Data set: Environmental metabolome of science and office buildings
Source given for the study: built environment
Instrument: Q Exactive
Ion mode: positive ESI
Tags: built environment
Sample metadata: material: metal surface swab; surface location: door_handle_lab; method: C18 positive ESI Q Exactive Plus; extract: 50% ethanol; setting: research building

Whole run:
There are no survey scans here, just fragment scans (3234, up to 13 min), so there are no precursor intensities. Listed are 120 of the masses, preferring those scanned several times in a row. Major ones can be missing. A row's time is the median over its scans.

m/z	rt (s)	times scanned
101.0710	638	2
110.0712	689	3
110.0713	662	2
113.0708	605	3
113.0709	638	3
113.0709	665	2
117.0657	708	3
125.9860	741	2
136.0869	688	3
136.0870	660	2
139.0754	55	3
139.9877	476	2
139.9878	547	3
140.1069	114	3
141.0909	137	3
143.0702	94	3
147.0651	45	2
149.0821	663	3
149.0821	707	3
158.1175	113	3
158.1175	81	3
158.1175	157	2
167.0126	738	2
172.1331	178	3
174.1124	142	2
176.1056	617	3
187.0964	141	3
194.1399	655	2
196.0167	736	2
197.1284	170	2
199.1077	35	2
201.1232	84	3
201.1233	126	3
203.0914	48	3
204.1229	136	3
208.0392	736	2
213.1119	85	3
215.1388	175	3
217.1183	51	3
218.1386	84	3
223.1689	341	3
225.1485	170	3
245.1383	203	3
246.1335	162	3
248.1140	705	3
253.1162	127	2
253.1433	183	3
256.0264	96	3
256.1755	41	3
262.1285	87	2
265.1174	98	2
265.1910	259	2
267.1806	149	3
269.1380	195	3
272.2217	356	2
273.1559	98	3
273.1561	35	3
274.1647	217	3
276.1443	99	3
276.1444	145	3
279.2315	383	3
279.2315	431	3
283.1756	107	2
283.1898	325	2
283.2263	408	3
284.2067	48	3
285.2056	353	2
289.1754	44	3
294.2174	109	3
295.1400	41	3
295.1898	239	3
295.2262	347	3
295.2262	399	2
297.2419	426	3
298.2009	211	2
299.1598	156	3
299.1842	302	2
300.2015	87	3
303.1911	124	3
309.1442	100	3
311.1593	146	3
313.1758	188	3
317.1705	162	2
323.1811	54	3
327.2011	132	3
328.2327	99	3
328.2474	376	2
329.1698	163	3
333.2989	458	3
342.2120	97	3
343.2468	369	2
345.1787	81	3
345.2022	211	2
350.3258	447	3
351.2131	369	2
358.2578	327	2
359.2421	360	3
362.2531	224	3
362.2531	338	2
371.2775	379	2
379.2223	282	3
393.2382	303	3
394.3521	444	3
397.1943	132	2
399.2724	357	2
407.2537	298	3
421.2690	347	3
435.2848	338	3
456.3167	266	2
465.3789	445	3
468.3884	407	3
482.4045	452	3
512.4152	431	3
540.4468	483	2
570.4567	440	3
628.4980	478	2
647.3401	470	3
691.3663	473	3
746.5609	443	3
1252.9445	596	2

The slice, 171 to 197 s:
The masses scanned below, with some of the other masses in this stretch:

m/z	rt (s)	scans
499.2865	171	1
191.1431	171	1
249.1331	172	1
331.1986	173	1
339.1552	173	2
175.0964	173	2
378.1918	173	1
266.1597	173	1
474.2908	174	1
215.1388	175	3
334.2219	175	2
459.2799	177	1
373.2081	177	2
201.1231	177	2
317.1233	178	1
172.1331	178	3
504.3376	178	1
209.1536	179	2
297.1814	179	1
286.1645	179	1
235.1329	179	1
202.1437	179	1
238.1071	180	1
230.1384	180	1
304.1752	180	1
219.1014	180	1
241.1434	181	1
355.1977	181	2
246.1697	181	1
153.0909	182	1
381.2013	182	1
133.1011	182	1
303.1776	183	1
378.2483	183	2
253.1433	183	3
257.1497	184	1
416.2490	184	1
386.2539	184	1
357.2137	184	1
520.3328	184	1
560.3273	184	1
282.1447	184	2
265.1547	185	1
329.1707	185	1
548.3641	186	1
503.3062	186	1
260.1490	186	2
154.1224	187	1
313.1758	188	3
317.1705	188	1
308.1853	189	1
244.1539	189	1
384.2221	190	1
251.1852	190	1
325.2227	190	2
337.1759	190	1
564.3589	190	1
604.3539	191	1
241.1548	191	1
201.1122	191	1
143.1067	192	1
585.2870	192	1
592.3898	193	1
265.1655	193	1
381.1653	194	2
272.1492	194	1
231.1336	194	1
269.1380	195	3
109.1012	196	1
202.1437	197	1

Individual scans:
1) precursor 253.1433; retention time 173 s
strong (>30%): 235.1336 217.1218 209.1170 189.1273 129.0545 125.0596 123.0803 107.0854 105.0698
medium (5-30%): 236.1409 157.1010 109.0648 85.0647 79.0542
Formula C14H20O4 ([M+H]+), rings plus double bonds: 5. No structure assigned.
Peak assignments:
236.1409 C14H20O3+•
235.1336 C14H19O3+ (loss of H2O)
217.1218 C14H17O2+ (loss of 2 H2O)
209.1170 C12H17O3+ (loss of C2H4O)
189.1273 C13H17O+ (loss of CH2O2 + H2O)
157.1010 C12H13+
129.0545 C6H9O3+
125.0596 C7H9O2+
123.0803 C8H11O+
109.0648 C7H9O+
107.0854 C8H11+
105.0698 C8H9+
85.0647 C5H9O+
79.0542 C6H7+

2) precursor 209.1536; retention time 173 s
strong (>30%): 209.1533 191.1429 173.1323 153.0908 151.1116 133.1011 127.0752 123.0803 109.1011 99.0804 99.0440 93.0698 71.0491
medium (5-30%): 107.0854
Precursor ion composition C13H21O2+; no structure assigned.
Peak assignments:
209.1533 precursor
191.1429 C13H19O+ (loss of H2O)
173.1323 C13H17+ (loss of 2 H2O)
153.0908 C9H13O2+ (loss of C4H8)
151.1116 C10H15O+ (loss of C3H6O)
133.1011 C10H13+ (loss of C3H8O2)
127.0752 C7H11O2+ (loss of C6H10)
123.0803 C8H11O+ (loss of C5H10O)
109.1011 C8H13+
107.0854 C8H11+
99.0804 C6H11O+
99.0440 C5H7O2+
93.0698 C7H9+
71.0491 C4H7O+

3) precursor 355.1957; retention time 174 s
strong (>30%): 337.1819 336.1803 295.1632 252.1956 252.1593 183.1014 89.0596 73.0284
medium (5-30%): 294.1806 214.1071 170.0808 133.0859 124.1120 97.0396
Low-mass fragments fit 170.0808 C8H12NO3+, 133.0859 C6H13O3+, 124.1120 C8H14N+, 97.0396 C4H5N2O+, 89.0596 C4H9O2+, 73.0284 C3H5O2+. Often a marker: 133.0859 (polyethylene glycol unit), 89.0596 (polyethylene glycol unit); isomers are possible. No formula scored well. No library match.

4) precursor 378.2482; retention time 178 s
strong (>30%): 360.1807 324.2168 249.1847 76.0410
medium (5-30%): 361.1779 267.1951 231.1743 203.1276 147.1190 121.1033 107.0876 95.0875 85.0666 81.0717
Composition C18H36NO7+; not identified further. This scan alone may not settle the call.

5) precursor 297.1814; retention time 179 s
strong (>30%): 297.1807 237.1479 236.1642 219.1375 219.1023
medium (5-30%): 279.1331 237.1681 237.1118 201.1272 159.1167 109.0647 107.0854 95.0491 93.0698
Formula candidates: C15H25N2O4+ 0.61. The first would be C15H24N2O4 as [M+H]+. Under C15H25N2O4+: fragments: 237.1479 C14H21O3+, 237.1118 C13H17O4+, 236.1642 C14H22NO2+, 219.1375 C14H19O2+, 219.1023 C13H15O3+, 201.1272 C14H17O+, 159.1167 C12H15+, 109.0647 C7H9O+, 107.0854 C8H11+, 95.0491 C6H7O+, 93.0698 C7H9+. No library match.

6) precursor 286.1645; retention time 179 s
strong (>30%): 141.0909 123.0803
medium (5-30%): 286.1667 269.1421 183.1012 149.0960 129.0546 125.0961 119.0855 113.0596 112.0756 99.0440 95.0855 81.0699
Likely formula C14H20O5 ([M+NH4]+, ion C14H24NO5+). Confidence 0.94.
Peak assignments:
286.1667 precursor
183.1012 C10H15O3+
149.0960 C10H13O+
141.0909 C8H13O2+
129.0546 C6H9O3+
125.0961 C8H13O+
123.0803 C8H11O+
119.0855 C9H11+
113.0596 C6H9O2+
99.0440 C5H7O2+
95.0855 C7H11+
81.0699 C6H9+

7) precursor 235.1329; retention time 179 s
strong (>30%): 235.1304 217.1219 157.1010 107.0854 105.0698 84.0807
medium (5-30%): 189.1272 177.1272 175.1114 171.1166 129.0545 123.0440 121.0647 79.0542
Appears at about the same time as scan 1, and the two masses fit one molecule, C14H20O4, as [M+H]+ there and [M+H-H2O]+ here. From this scan alone: Mass differences fit H2O to 217.1219, CH2O2 to 189.1272, C2H4O2 to 175.1114, CH2O2 + H2O to 171.1166. Low-mass fragments fit 171.1166 C13H15+, 157.1010 C12H13+, 129.0545 C6H9O3+, 123.0440 C7H7O2+, 121.0647 C8H9O+, 107.0854 C8H11+, 105.0698 C8H9+, 84.0807 C5H10N+, 79.0542 C6H7+. Often a marker: 84.0807 (lysine or pipecolate immonium); isomers are possible. No formula scored well. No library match.

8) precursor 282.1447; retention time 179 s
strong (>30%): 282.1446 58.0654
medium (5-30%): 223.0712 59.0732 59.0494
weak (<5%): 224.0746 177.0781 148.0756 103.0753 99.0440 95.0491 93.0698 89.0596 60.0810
Mass differences fit C3H9N to 223.0712. Formula candidates: C13H20N3O4+ 0.70. The first would be C13H19N3O4 as [M+H]+. Under C13H20N3O4+: fragment formulas: 223.0712 C10H11N2O4+, 103.0753 C5H11O2+, 99.0440 C5H7O2+, 95.0491 C6H7O+, 93.0698 C7H9+, 89.0596 C4H9O2+, 60.0810 C3H10N+, 59.0494 C3H7O+, 58.0654 C3H8N+. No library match.

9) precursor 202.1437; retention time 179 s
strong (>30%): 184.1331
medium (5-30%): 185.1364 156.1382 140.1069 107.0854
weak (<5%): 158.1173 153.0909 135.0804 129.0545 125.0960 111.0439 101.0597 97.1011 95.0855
Composition C10H20NO3+; not identified further. Confidence 0.97.
Structure candidates for C10H19NO3 [M+H]+, most likely first:
9-(methylamino)-9-oxononanoic acid, CNC(=O)CCCCCCCC(=O)O, p=30%
other, p=70%
Peak assignments:
184.1331 C10H18NO2+ (loss of H2O)
156.1382 C9H18NO+ (loss of CH2O2)
153.0909 C9H13O2+
140.1069 C8H14NO+ (loss of C2H6O2)
135.0804 C9H11O+
111.0439 C6H7O2+
107.0854 C8H11+
95.0855 C7H11+

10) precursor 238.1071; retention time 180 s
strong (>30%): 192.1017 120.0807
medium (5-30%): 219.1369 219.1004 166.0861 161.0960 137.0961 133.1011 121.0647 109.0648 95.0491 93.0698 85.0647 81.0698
[M+H]+ of C12H15NO4, probably N-lactoyl-phenylalanine, CC(O)C(=O)NC(Cc1ccccc1)C(=O)O. Confidence 0.76. Class: Carboxylic acids and derivatives.
Structure candidates for C12H15NO4 [M+H]+, most likely first:
N-lactoyl-phenylalanine, CC(O)C(=O)NC(Cc1ccccc1)C(=O)O, p=76%
other, p=24%
Peak assignments:
192.1017 C11H14NO2+ (loss of CH2O2)
166.0861 C9H12NO2+ (*NC(Cc1ccccc1)C(=O)O)
161.0960 C11H13O+ (loss of CH3NO3)
137.0961 C9H13O+
133.1011 C10H13+
121.0647 C8H9O+
120.0807 C8H10N+ phenylalanine immonium
109.0648 C7H9O+
95.0491 C6H7O+
93.0698 C7H9+ (*Cc1ccccc1)
85.0647 C5H9O+
81.0698 C6H9+

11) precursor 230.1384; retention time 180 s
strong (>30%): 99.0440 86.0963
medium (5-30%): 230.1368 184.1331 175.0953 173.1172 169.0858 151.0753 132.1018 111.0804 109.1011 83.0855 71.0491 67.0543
Likely formula C11H19NO4 ([M+H]+, ion C11H20NO4+). Confidence 0.99. Class: Carboxylic acids and derivatives.
Structure candidates for C11H19NO4 [M+H]+, most likely first:
4-methyl-2-(4-oxopentanoylamino)pentanoic acid, CC(=O)CCC(=O)NC(CC(C)C)C(=O)O, p=21%
3-methyl-2-(4-oxopentanoylamino)pentanoic acid, CCC(C)C(NC(=O)CCC(C)=O)C(=O)O (in silico), p=3%
other, p=76%
Peak assignments:
230.1368 precursor
184.1331 C10H18NO2+ (loss of CH2O2)
173.1172 C9H17O3+ (loss of C2H3NO)
169.0858 C9H13O3+ (loss of C2H7NO)
151.0753 C9H11O2+
132.1018 C6H14NO2+ (loss of C5H6O2)
111.0804 C7H11O+
109.1011 C8H13+
99.0440 C5H7O2+
86.0963 C5H12N+
83.0855 C6H11+
71.0491 C4H7O+
67.0543 C5H7+

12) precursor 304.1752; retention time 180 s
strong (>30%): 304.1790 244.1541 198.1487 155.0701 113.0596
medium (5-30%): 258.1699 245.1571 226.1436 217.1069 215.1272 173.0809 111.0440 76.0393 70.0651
Likely formula C14H25NO6 ([M+H]+, ion C14H26NO6+). Confidence 0.92.
Peak assignments:
258.1699 C13H24NO4+ (loss of CH2O2)
244.1541 C12H22NO4+ (loss of C2H4O2)
226.1436 C12H20NO3+ (loss of C2H6O3)
217.1069 C10H17O5+ (loss of C4H9NO)
215.1272 C11H19O4+ (loss of C3H7NO2)
198.1487 C11H20NO2+
173.0809 C8H13O4+
155.0701 C8H11O3+
113.0596 C6H9O2+
111.0440 C6H7O2+
76.0393 C2H6NO2+
70.0651 C4H8N+

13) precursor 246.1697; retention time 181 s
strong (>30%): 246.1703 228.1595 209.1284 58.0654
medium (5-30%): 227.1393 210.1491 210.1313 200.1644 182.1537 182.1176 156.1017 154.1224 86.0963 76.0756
Ion formula probably C12H24NO4+. Confidence 0.78.
Peak assignments:
246.1703 precursor
228.1595 C12H22NO3+ (loss of H2O)
210.1491 C12H20NO2+ (loss of 2 H2O)
200.1644 C11H22NO2+ (loss of CH2O2)
182.1537 C11H20NO+ (loss of CH2O2 + H2O)
182.1176 C10H16NO2+
156.1017 C8H14NO2+ (loss of C4H10O2)
154.1224 C9H16NO+ (loss of C3H8O3)
86.0963 C5H12N+
76.0756 C3H10NO+
58.0654 C3H8N+

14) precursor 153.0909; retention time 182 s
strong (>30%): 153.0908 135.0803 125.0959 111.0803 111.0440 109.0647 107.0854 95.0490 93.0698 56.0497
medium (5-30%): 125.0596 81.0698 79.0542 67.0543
Composition C9H13O2+; not identified further. Confidence 1.00.
Peak assignments:
153.0908 precursor
135.0803 C9H11O+ (loss of H2O)
125.0959 C8H13O+ (loss of CO)
125.0596 C7H9O2+ (loss of C2H4)
111.0803 C7H11O+ (loss of C2H2O)
111.0440 C6H7O2+ (loss of C3H6)
109.0647 C7H9O+ (loss of C2H4O)
107.0854 C8H11+ (loss of CH2O2)
95.0490 C6H7O+ (loss of C3H6O)
93.0698 C7H9+ (loss of C2H4O2)
81.0698 C6H9+ (loss of C3H4O2)
79.0542 C6H7+ (loss of C3H6O2)
67.0543 C5H7+ (loss of C4H6O2)

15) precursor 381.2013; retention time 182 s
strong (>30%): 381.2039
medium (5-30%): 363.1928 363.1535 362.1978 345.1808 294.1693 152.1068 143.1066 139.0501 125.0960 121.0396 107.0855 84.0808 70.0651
Likely formula C19H28N2O6 ([M+H]+, ion C19H29N2O6+). Confidence 0.73.
Peak assignments:
381.2039 precursor
345.1808 C19H25N2O4+ (loss of 2 H2O)
294.1693 C16H24NO4+ (loss of C3H5NO2)
152.1068 C9H14NO+
143.1066 C8H15O2+
139.0501 C6H7N2O2+
125.0960 C8H13O+
121.0396 C6H5N2O+
107.0855 C8H11+
84.0808 C5H10N+
70.0651 C4H8N+

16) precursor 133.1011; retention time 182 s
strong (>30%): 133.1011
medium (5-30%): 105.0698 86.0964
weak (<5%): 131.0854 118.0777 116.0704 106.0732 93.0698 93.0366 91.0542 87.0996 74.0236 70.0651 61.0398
Mass differences fit C2H4 to 105.0698, C3H6 to 91.0542. Low-mass fragments fit 131.0854 C10H11+, 105.0698 C8H9+, 93.0698 C7H9+, 91.0542 C7H7+. Often a marker: 91.0542 (benzyl or tropylium); isomers are possible. No formula scored well. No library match.

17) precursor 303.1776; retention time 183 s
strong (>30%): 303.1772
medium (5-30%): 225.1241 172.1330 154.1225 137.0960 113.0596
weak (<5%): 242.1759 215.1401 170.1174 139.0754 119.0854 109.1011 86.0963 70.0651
Ion formula probably C11H23N6O4+. This scan alone may not settle the call. Confidence 0.88.
Peak assignments:
303.1772 precursor
113.0596 C6H9O2+
86.0963 C5H12N+
70.0651 C4H8N+

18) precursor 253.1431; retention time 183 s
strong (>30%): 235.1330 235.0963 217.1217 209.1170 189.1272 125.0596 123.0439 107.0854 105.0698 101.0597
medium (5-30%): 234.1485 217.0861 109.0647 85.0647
Ion formula probably C14H21O4+. Confidence 0.88.
Peak assignments:
235.1330 C14H19O3+ (loss of H2O)
217.1217 C14H17O2+ (loss of 2 H2O)
209.1170 C12H17O3+ (loss of C2H4O)
189.1272 C13H17O+ (loss of CH2O2 + H2O)
125.0596 C7H9O2+
123.0439 C7H7O2+
109.0647 C7H9O+
107.0854 C8H11+
105.0698 C8H9+
101.0597 C5H9O2+
85.0647 C5H9O+

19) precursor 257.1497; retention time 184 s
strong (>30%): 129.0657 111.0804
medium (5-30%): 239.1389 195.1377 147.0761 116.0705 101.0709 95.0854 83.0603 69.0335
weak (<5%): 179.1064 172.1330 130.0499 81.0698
Likely formula C12H20N2O4 ([M+H]+, ion C12H21N2O4+). Confidence 0.94. Class: Carboxylic acids and derivatives.
Structure candidates for C12H20N2O4 [M+H]+, most likely first:
N(2)-[(2E)-3-methylhex-2-enoyl]-glutamine, CCCC(C)=CC(=O)NC(CCC(N)=O)C(=O)O, p=17%
other, p=83%
Peak assignments:
239.1389 C12H19N2O3+ (loss of H2O)
179.1064 C11H15O2+ (loss of CH6N2O2)
172.1330 C9H18NO2+ (loss of C3H3NO2)
147.0761 C5H11N2O3+
130.0499 C5H8NO3+
129.0657 C5H9N2O2+
116.0705 C5H10NO2+
111.0804 C7H11O+
101.0709 C4H9N2O+
95.0854 C7H11+
83.0603 C4H7N2+
81.0698 C6H9+
69.0335 C4H5O+

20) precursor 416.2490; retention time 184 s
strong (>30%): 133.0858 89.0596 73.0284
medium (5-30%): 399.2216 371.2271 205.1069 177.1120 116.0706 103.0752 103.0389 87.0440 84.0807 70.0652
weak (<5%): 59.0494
Likely formula C17H34O10 ([M+NH4]+, ion C17H38NO10+). Confidence 0.91.
Structure candidates for C17H34O10 [M+NH4]+, most likely first:
O=COCCOCCOCCOCCOCCOCCOCCOCCO (in silico), p=13%
O=C(O)CCOCCOCCOCCOCCOCCOCCOCCO, p=6%
COC(=O)COCCOCCOCCOCCOCCOCCOCCO, p=3%
other, p=78%
Peak assignments:
399.2216 C17H35O10+ (loss of NH3)
371.2271 C16H35O9+ (loss of CH3NO)
205.1069 C9H17O5+
177.1120 C8H17O4+
133.0858 C6H13O3+
103.0752 C5H11O2+
103.0389 C4H7O3+
89.0596 C4H9O2+
87.0440 C4H7O2+
73.0284 C3H5O2+
59.0494 C3H7O+

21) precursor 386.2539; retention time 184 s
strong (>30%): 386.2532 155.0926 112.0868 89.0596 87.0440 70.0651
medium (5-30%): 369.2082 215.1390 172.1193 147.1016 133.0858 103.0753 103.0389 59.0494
Low-mass fragments fit 172.1193 C6H14N5O+, 155.0926 C6H11N4O+, 147.1016 C7H15O3+, 133.0858 C6H13O3+, 112.0868 C5H10N3+, 103.0753 C5H11O2+, 103.0389 C4H7O3+, 89.0596 C4H9O2+, 87.0440 C4H7O2+, 70.0651 C4H8N+, 59.0494 C3H7O+. Often a marker: 133.0858 (polyethylene glycol unit), 89.0596 (polyethylene glycol unit), 70.0651 (proline immonium); isomers are possible. No formula scored well. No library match.

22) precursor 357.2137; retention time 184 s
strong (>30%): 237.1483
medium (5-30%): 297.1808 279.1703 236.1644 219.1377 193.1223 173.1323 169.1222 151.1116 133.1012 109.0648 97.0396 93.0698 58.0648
Ion formula probably C16H29N4O5+. The call may need more than this one scan. Confidence 0.50.
Peak assignments:
297.1808 C15H25N2O4+ (loss of CH4N2O)
279.1703 C15H23N2O3+ (loss of CH6N2O2)
237.1483 C14H21O3+
236.1644 C14H22NO2+
219.1377 C14H19O2+
193.1223 C12H17O2+
173.1323 C13H17+
169.1222 C10H17O2+
151.1116 C10H15O+
133.1012 C10H13+
109.0648 C7H9O+
97.0396 C4H5N2O+
93.0698 C7H9+
58.0648 C3H8N+

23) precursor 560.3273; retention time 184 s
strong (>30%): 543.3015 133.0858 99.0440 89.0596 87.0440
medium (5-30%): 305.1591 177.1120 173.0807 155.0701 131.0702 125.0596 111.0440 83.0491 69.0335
Likely formula C24H46O13 ([M+NH4]+, ion C24H50NO13+). Confidence 0.98.
Peak assignments:
543.3015 C24H47O13+ (loss of NH3)
305.1591 C14H25O7+
177.1120 C8H17O4+
173.0807 C8H13O4+
155.0701 C8H11O3+
133.0858 C6H13O3+
131.0702 C6H11O3+
125.0596 C7H9O2+
111.0440 C6H7O2+
99.0440 C5H7O2+
89.0596 C4H9O2+
87.0440 C4H7O2+
83.0491 C5H7O+
69.0335 C4H5O+

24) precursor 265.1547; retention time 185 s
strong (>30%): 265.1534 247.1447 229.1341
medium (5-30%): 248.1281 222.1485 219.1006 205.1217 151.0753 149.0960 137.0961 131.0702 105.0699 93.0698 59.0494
Ion formula probably C14H21N2O3+. Confidence 0.82.
Peak assignments:
265.1534 precursor
248.1281 C14H18NO3+ (loss of NH3)
247.1447 C14H19N2O2+ (loss of H2O)
229.1341 C14H17N2O+ (loss of 2 H2O)
222.1485 C13H20NO2+ (loss of HNCO)
219.1006 C13H15O3+ (loss of CH6N2)
205.1217 C13H17O2+ (loss of CH4N2O)
151.0753 C9H11O2+
149.0960 C10H13O+
137.0961 C9H13O+
131.0702 C6H11O3+
105.0699 C8H9+
93.0698 C7H9+
59.0494 C3H7O+

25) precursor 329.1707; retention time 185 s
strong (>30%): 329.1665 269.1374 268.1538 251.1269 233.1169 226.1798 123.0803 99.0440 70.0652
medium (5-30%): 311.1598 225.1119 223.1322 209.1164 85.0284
Ion formula probably C15H25N2O6+. Confidence 0.77.
Peak assignments:
311.1598 C15H23N2O5+ (loss of H2O)
269.1374 C14H21O5+ (loss of CH4N2O)
268.1538 C14H22NO4+ (loss of CH3NO2)
251.1269 C14H19O4+ (loss of CH6N2O2)
233.1169 C14H17O3+
226.1798 C13H24NO2+
225.1119 C12H17O4+
223.1322 C13H19O3+
209.1164 C12H17O3+
123.0803 C8H11O+
99.0440 C5H7O2+
85.0284 C4H5O2+
70.0652 C4H8N+

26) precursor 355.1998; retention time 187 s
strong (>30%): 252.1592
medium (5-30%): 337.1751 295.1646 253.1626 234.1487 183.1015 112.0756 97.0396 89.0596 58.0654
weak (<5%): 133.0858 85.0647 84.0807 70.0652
Low-mass fragments fit 112.0756 C6H10NO+, 97.0396 C4H5N2O+, 89.0596 C4H9O2+, 58.0654 C3H8N+. Formula candidates: C21H27N2O3+ 0.08. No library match.

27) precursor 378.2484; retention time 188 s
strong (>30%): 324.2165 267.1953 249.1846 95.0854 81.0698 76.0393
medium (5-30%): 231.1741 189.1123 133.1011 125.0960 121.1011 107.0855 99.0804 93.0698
Likely formula C18H35NO7 ([M+H]+, ion C18H36NO7+). Confidence 0.84. Class: Carboxylic acids and derivatives.
Peak assignments:
324.2165 C18H30NO4+ (loss of 3 H2O)
267.1953 C16H27O3+
249.1846 C16H25O2+
231.1741 C16H23O+
189.1123 C9H17O4+
133.1011 C10H13+
125.0960 C8H13O+
121.1011 C9H13+
107.0855 C8H11+
99.0804 C6H11O+
95.0854 C7H11+
93.0698 C7H9+
81.0698 C6H9+
76.0393 C2H6NO2+

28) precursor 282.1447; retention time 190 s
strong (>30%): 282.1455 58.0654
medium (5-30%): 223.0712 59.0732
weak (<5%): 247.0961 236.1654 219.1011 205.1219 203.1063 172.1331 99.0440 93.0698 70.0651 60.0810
Mass differences fit C3H9N to 223.0712. Formula candidates: C13H20N3O4+ 0.55. The first would be C13H19N3O4 as [M+H]+. Under C13H20N3O4+: fragment formulas: 223.0712 C10H11N2O4+, 172.1331 C9H18NO2+, 99.0440 C5H7O2+, 93.0698 C7H9+, 70.0651 C4H8N+, 60.0810 C3H10N+, 58.0654 C3H8N+. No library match.

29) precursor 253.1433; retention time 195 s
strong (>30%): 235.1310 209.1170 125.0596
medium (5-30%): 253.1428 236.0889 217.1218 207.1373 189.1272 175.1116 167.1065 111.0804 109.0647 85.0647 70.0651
Mass differences fit 2 H2O to 217.1218, CH2O2 to 207.1373, CH2O2 + H2O to 189.1272. Low-mass fragments fit 125.0596 C7H9O2+, 111.0804 C7H11O+, 109.0647 C7H9O+, 85.0647 C5H9O+, 70.0651 C4H8N+. Often a marker: 70.0651 (proline immonium); isomers are possible. No formula scored well. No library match.

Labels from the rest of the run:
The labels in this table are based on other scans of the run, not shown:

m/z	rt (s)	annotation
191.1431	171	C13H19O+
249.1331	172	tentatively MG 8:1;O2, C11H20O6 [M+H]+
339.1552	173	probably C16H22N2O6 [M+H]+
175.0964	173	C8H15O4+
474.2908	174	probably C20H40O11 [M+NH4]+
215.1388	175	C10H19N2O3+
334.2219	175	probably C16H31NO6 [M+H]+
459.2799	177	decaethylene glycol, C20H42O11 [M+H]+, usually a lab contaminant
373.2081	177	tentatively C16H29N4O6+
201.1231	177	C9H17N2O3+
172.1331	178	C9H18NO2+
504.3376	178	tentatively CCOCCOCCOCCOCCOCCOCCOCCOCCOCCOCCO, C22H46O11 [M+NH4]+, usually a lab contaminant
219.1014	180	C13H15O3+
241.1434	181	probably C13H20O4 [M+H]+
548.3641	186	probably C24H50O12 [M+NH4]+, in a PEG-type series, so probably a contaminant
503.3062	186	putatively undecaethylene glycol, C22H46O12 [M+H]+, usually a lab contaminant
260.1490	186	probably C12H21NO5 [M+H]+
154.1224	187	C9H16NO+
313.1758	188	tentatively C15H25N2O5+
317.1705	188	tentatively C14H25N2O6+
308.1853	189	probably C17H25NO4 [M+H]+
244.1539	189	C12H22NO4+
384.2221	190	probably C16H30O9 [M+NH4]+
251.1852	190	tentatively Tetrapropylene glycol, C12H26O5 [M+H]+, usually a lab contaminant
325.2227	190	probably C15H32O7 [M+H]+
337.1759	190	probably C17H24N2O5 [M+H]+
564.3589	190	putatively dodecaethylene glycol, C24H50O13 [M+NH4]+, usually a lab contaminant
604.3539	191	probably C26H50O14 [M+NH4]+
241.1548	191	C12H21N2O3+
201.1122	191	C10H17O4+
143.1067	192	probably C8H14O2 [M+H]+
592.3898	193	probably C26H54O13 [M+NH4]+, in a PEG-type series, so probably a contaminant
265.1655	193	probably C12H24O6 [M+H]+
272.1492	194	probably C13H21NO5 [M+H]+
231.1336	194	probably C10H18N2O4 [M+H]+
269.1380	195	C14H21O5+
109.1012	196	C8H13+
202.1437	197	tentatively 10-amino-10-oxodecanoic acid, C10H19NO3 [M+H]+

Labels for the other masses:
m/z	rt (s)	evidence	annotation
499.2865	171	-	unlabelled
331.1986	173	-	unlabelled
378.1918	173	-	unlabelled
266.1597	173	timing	probably [M+NH4]+ of the molecule that gives 249.1331 (tentatively MG 8:1;O2)
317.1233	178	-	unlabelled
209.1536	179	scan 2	C13H21O2+
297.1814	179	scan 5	unlabelled
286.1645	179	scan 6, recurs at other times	probably C14H20O5 [M+NH4]+ (perhaps background, or a peak's tail)
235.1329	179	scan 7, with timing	probably [M+H-H2O]+ of the molecule that gives 253.1433 (C14H20O4)
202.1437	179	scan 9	C10H20NO3+
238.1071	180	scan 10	likely N-lactoyl-phenylalanine, C12H15NO4 [M+H]+
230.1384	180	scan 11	probably C11H19NO4 [M+H]+
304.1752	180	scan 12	probably C14H25NO6 [M+H]+
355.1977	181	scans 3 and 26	unlabelled
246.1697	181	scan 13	tentatively C12H24NO4+
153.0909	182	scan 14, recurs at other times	C9H13O2+ (perhaps background, or a peak's tail)
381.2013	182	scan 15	probably C19H28N2O6 [M+H]+
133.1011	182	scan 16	unlabelled
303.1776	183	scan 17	tentatively C11H23N6O4+
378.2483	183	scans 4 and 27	probably C18H35NO7 [M+H]+
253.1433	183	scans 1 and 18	probably C14H20O4 [M+H]+
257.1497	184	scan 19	probably C12H20N2O4 [M+H]+
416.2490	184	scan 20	probably C17H34O10 [M+NH4]+
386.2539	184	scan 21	unlabelled
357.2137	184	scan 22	tentatively C16H29N4O5+
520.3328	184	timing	probably [M+NH4]+ of the molecule that gives 503.3062 (putatively undecaethylene glycol), usually a lab contaminant
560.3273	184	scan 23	probably C24H46O13 [M+NH4]+
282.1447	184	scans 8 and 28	unlabelled
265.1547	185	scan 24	tentatively C14H21N2O3+
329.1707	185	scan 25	tentatively C15H25N2O6+
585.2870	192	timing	probably [M+K]+ of the molecule that gives 564.3589 (putatively dodecaethylene glycol), usually a lab contaminant
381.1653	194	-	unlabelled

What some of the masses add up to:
- At 172 s, 2 masses probably come from one molecule, tentatively MG 8:1;O2 (C11H20O6): 249.1331 [M+H]+ and 266.1597 [M+NH4]+.
- At 183 s, 2 masses probably come from one molecule, C14H20O4: 253.1433 [M+H]+ and 235.1329 [M+H-H2O]+.
- At 186 s, 2 masses probably come from one molecule, putatively undecaethylene glycol (C22H46O12), usually a lab contaminant: 503.3062 [M+H]+ and 520.3328 [M+NH4]+.
- At 190 s, 2 masses probably come from one molecule, putatively dodecaethylene glycol (C24H50O13), usually a lab contaminant: 564.3589 [M+NH4]+ and 585.2870 [M+K]+.